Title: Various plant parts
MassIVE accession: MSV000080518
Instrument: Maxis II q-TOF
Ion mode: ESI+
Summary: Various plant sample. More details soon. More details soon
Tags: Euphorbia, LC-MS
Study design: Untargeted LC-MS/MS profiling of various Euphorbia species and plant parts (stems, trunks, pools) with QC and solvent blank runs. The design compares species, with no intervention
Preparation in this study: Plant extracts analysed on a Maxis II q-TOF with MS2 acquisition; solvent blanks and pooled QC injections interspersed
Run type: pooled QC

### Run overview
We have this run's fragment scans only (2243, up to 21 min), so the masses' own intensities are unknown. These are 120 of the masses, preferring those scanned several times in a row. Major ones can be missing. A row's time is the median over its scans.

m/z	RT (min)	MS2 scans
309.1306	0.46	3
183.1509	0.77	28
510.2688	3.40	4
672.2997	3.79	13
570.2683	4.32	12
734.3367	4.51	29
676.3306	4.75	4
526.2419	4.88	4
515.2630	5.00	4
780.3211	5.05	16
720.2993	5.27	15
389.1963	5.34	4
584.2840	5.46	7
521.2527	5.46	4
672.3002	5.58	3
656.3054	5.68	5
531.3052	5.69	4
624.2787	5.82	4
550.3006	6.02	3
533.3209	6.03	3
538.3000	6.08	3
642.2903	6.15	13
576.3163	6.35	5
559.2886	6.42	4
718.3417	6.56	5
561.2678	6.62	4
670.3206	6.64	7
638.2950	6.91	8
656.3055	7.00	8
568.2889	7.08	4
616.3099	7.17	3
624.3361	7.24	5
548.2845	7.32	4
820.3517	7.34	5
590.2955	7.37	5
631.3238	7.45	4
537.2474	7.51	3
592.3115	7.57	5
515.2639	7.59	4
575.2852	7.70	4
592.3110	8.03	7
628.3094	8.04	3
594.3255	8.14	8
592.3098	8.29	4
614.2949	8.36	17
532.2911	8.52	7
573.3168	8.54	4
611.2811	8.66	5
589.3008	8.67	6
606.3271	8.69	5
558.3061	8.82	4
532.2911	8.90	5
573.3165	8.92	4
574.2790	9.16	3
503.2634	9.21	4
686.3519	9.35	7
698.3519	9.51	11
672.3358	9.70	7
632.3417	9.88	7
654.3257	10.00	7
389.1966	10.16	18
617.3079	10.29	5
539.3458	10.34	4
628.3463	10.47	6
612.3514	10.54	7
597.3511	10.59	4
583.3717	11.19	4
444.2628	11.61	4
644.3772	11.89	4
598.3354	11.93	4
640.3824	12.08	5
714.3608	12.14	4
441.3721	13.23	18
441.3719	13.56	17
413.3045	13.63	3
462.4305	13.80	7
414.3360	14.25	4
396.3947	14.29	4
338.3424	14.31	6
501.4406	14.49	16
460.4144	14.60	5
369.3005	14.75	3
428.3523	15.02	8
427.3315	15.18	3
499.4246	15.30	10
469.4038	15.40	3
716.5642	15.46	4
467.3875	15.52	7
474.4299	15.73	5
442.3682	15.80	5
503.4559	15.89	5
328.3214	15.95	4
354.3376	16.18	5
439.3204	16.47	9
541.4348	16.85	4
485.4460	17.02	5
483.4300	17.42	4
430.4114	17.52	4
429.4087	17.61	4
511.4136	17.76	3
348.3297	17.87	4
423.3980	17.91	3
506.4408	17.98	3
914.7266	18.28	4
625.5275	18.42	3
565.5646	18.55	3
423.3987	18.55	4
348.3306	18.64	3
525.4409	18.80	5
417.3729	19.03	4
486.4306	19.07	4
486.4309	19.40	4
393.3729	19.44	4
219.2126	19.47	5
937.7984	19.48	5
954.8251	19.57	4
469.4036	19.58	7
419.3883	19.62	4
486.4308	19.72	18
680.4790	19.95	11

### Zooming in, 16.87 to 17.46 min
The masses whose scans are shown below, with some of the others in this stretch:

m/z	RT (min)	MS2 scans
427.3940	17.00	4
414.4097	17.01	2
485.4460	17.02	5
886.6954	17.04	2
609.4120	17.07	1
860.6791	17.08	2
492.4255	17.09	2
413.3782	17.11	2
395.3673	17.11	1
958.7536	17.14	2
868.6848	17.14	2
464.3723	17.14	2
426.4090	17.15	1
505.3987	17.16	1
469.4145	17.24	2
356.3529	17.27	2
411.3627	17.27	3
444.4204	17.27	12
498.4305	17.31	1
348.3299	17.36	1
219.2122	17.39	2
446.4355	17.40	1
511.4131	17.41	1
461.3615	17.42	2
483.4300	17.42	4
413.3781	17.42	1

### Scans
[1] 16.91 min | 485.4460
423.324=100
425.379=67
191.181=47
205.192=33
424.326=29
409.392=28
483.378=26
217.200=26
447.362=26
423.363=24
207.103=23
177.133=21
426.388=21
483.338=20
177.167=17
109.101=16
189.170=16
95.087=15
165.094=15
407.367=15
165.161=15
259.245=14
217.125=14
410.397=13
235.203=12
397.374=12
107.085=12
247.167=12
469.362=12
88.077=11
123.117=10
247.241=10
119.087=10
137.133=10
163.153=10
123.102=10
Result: Composition C32H57N2O+; not identified further. This ion alone may not settle the call. Much of the strong signal is not assigned to this ion.

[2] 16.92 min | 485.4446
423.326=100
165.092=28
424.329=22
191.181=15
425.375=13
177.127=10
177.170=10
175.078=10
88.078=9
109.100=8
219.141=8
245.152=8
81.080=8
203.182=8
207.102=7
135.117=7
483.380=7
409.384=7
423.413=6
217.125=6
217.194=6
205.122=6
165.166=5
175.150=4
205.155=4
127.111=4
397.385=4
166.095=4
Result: Composition C32H57N2O+; not identified further. This ion alone may not settle the call. Much of the strong signal is not assigned to this ion.

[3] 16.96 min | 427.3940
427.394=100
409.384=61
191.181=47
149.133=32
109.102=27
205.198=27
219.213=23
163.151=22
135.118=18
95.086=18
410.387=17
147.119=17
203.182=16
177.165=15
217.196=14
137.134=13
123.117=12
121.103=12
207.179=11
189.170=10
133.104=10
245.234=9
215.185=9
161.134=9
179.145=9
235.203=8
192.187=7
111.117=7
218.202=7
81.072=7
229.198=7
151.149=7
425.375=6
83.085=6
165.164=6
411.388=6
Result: Likely formula C30H50O ([M+H]+, ion C30H51O+). (p = 0.85).
Peak formulas, by exact mass:
427.394: precursor
409.384: C30H49+ loss of H2O
235.203: C16H27O+ loss of C14H24
219.213: C16H27+
217.196: C16H25+
191.181: C14H23+
179.145: C12H19O+
177.165: C13H21+
165.164: C12H21+
161.134: C12H17+
151.149: C11H19+
149.133: C11H17+
137.134: C10H17+
135.118: C10H15+
123.117: C9H15+
111.117: C8H15+
109.102: C8H13+
95.086: C7H11+
83.085: C6H11+

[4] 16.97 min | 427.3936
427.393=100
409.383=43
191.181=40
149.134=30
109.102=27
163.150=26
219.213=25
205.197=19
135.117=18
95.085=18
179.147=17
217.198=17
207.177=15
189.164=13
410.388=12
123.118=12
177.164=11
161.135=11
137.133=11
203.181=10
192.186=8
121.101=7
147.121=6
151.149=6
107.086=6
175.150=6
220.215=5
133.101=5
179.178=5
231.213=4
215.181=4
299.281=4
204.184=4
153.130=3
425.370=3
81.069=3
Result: Likely formula C30H50O ([M+H]+, ion C30H51O+). (p = 0.95). Likely class: Prenol lipids.
Peak formulas, by exact mass:
427.393: precursor
409.383: C30H49+ loss of H2O
215.181: C16H23+
203.181: C15H23+
191.181: C14H23+
189.164: C14H21+
179.178: C13H23+
177.164: C13H21+
151.149: C11H19+
137.133: C10H17+
135.117: C10H15+
133.101: C10H13+
123.118: C9H15+
121.101: C9H13+
109.102: C8H13+
107.086: C8H11+
95.085: C7H11+
81.069: C6H9+

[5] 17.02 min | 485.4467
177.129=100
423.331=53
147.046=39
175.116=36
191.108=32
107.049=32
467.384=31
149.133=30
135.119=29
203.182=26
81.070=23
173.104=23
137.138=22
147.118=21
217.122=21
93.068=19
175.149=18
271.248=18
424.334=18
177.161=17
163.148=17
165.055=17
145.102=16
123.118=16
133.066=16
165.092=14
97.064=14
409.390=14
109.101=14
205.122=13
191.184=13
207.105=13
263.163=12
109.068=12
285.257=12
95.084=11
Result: Composition C32H57N2O+; not identified further. This ion alone may not settle the call. Much of the strong signal is not assigned to this ion.

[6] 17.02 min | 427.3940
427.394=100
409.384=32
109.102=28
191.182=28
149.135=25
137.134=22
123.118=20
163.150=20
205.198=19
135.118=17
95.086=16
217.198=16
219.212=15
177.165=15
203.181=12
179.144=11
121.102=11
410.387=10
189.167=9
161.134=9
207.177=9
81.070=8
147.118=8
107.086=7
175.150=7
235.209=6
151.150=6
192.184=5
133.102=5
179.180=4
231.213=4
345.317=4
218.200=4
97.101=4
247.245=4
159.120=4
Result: Likely formula C30H50O ([M+H]+, ion C30H51O+). (p = 0.95). Likely class: Prenol lipids.
Peak formulas, by exact mass:
427.394: precursor
409.384: C30H49+ loss of H2O
345.317: C24H41O+ loss of C6H10
231.213: C17H27+ loss of C13H24O
219.212: C16H27+
203.181: C15H23+
179.180: C13H23+
179.144: C12H19O+
177.165: C13H21+
147.118: C11H15+
137.134: C10H17+
135.118: C10H15+
133.102: C10H13+
123.118: C9H15+
121.102: C9H13+
109.102: C8H13+
107.086: C8H11+
97.101: C7H13+
95.086: C7H11+
81.070: C6H9+

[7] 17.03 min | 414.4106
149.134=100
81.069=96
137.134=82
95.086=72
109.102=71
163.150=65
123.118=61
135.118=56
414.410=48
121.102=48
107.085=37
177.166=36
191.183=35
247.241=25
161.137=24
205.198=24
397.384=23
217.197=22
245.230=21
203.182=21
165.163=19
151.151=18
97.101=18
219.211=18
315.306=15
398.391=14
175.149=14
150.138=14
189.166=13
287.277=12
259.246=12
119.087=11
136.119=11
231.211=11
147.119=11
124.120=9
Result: Composition C29H52N+; not identified further. (p = 0.99).
Peak formulas, by exact mass:
414.410: precursor
397.384: C29H49+ loss of NH3
315.306: C23H39+ loss of C6H13N
247.241: C18H31+ loss of C11H21N
231.211: C17H27+ loss of C12H25N
219.211: C16H27+ loss of C13H25N
175.149: C13H19+
165.163: C12H21+
163.150: C12H19+
137.134: C10H17+
135.118: C10H15+
123.118: C9H15+
121.102: C9H13+
119.087: C9H11+
109.102: C8H13+
107.085: C8H11+
97.101: C7H13+
95.086: C7H11+
81.069: C6H9+

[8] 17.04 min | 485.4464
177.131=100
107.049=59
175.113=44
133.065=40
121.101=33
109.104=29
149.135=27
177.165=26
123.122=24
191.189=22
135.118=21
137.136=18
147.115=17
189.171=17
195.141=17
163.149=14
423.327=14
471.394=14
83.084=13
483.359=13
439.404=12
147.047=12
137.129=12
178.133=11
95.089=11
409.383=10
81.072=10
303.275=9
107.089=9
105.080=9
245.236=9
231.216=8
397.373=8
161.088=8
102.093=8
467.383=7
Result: Composition C32H57N2O+; not identified further. This ion alone may not settle the call. Much of the strong signal is not assigned to this ion.

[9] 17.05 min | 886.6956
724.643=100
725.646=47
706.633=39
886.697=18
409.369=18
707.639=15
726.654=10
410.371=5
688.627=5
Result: Tentatively the lipid HexCer 44:2;O5 (C50H95NO11, [M+H]+). This scan alone may not settle the call. (p = 0.54).
Peak formulas, by exact mass:
886.697: precursor
726.654: C44H88NO6+ loss of C6H8O5
724.643: C44H86NO6+ loss of C6H10O5
706.633: C44H84NO5+ loss of C6H12O6
688.627: C44H82NO4+ loss of C6H14O7
409.369: C26H49O3+

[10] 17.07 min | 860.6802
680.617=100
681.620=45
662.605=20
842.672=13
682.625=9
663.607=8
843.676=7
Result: Tentatively the lipid HexCer 42:1;O5 (C48H93NO11, [M+H]+). (p = 0.65).
Peak formulas, by exact mass:
842.672: C48H92NO10+ loss of H2O
680.617: C42H82NO5+ loss of C6H12O6
662.605: C42H80NO4+ loss of C6H14O7

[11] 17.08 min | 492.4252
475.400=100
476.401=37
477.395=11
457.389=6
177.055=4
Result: Neutral losses: NH3 to 475.400. Tentative formulas, best first: C27H58NO6+ 0.88. Under C27H58NO6+: peaks explained: 475.400 C27H55O6+, 457.389 C27H53O5+.

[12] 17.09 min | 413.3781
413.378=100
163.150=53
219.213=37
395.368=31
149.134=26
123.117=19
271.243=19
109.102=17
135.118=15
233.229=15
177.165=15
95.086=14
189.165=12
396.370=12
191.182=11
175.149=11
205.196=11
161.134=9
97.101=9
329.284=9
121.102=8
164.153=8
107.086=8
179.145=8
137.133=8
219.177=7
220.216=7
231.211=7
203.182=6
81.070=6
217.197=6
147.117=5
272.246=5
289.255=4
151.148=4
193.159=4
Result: Likely formula C29H48O ([M+H]+, ion C29H49O+). (p = 0.74).
Peak formulas, by exact mass:
413.378: precursor
395.368: C29H47+ loss of H2O
329.284: C23H37O+ loss of C6H12
289.255: C20H33O+ loss of C9H16
271.243: C20H31+ loss of C9H18O
231.211: C17H27+ loss of C12H22O
219.213: C16H27+ loss of C13H22O
205.196: C15H25+
193.159: C13H21O+
189.165: C14H21+
179.145: C12H19O+
177.165: C13H21+
175.149: C13H19+
151.148: C11H19+
149.134: C11H17+
147.117: C11H15+
137.133: C10H17+
135.118: C10H15+
123.117: C9H15+
121.102: C9H13+
109.102: C8H13+
107.086: C8H11+
97.101: C7H13+
95.086: C7H11+
81.070: C6H9+

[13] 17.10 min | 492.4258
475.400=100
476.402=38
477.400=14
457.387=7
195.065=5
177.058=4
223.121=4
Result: Neutral losses: NH3 to 475.400. Tentative formulas, best first: C27H58NO6+ 0.88. Under C27H58NO6+: peaks explained: 475.400 C27H55O6+, 457.387 C27H53O5+.

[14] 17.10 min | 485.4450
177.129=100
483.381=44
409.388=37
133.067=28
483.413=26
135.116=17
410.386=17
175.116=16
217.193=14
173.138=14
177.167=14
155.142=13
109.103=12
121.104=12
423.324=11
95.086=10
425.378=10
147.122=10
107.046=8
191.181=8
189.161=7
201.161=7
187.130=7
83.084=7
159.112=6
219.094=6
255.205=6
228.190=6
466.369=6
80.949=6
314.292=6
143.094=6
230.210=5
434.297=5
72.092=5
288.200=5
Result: By mass alone: 109.103 C8H13+, 95.086 C7H11+, 83.084 C6H11+.

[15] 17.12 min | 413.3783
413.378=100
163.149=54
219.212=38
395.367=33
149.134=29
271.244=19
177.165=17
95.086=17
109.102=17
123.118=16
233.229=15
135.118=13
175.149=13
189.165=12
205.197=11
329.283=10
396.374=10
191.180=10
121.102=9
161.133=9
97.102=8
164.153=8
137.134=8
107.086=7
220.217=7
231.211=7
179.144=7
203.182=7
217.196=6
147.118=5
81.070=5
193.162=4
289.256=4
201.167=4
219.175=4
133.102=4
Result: Likely formula C29H48O ([M+H]+, ion C29H49O+). (p = 0.74).
Peak formulas, by exact mass:
413.378: precursor
395.367: C29H47+ loss of H2O
329.283: C23H37O+ loss of C6H12
271.244: C20H31+ loss of C9H18O
231.211: C17H27+ loss of C12H22O
219.212: C16H27+ loss of C13H22O
219.175: C15H23O+ loss of C14H26
217.196: C16H25+ loss of C13H24O
191.180: C14H23+
189.165: C14H21+
179.144: C12H19O+
177.165: C13H21+
175.149: C13H19+
163.149: C12H19+
161.133: C12H17+
149.134: C11H17+
147.118: C11H15+
137.134: C10H17+
135.118: C10H15+
133.102: C10H13+
123.118: C9H15+
121.102: C9H13+
109.102: C8H13+
107.086: C8H11+
97.102: C7H13+
95.086: C7H11+
81.070: C6H9+

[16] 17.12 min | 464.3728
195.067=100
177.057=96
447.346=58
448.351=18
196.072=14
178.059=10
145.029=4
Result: Composition C28H50NO4+; not identified further.

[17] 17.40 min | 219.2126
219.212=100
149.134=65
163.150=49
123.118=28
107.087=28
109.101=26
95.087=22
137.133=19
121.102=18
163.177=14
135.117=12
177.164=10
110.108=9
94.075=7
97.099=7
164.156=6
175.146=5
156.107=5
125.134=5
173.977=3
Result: Composition C16H27+; not identified further. (p = 0.92).
Peak formulas, by exact mass:
219.212: precursor
177.164: C13H21+ loss of C3H6
175.146: C13H19+ loss of C3H8
163.150: C12H19+ loss of C4H8
149.134: C11H17+ loss of C5H10
137.133: C10H17+ loss of C6H10
135.117: C10H15+ loss of C6H12
125.134: C9H17+ loss of C7H10
123.118: C9H15+ loss of C7H12
121.102: C9H13+ loss of C7H14
109.101: C8H13+ loss of C8H14
97.099: C7H13+ loss of C9H14
95.087: C7H11+ loss of C9H16

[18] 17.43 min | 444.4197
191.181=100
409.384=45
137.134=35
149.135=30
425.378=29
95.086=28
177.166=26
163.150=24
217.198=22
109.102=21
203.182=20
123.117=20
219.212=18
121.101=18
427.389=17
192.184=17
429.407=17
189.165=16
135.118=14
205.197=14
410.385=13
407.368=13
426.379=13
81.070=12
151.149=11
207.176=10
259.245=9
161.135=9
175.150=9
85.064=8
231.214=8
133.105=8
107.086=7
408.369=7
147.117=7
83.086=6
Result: Composition C30H54NO+; not identified further. (p = 0.99). Likely class: Prenol lipids.
Peak formulas, by exact mass:
427.389: C30H51O+ loss of NH3
409.384: C30H49+ loss of H2O + NH3
219.212: C16H27+
207.176: C14H23O+
205.197: C15H25+
191.181: C14H23+
189.165: C14H21+
151.149: C11H19+
147.117: C11H15+
135.118: C10H15+
123.117: C9H15+
121.101: C9H13+
109.102: C8H13+
107.086: C8H11+
95.086: C7H11+
85.064: C5H9O+
83.086: C6H11+
81.070: C6H9+

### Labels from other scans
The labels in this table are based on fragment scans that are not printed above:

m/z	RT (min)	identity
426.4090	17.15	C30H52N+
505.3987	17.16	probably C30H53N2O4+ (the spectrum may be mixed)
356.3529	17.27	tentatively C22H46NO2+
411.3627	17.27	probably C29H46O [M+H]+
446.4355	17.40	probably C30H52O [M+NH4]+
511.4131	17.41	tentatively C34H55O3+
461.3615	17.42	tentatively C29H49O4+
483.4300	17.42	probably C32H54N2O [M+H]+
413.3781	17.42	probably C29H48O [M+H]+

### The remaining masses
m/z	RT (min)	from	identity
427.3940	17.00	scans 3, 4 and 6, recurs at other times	probably C30H50O [M+H]+ (perhaps background, or a peak's tail)
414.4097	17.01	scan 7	C29H52N+
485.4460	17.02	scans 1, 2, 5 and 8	probably C32H57N2O+ (the spectrum may be mixed)
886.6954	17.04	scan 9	tentatively HexCer 44:2;O5, C50H95NO11 [M+H]+
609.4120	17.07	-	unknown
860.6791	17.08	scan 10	tentatively HexCer 42:1;O5, C48H93NO11 [M+H]+
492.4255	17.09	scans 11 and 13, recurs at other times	unknown (perhaps background, or a peak's tail)
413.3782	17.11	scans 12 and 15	probably C29H48O [M+H]+
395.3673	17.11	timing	probably [M+H-H2O]+ of the molecule that gives 413.3782 (C29H48O)
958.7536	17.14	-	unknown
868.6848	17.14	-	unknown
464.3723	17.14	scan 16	probably C28H50NO4+
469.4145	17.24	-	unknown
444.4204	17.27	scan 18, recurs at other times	C30H54NO+ (perhaps background, or a peak's tail)
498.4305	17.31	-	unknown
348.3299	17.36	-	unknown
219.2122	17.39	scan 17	C16H27+

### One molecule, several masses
- At 17.11 min, 2 masses probably come from one molecule, C29H48O: 413.3782 [M+H]+ and 395.3673 [M+H-H2O]+.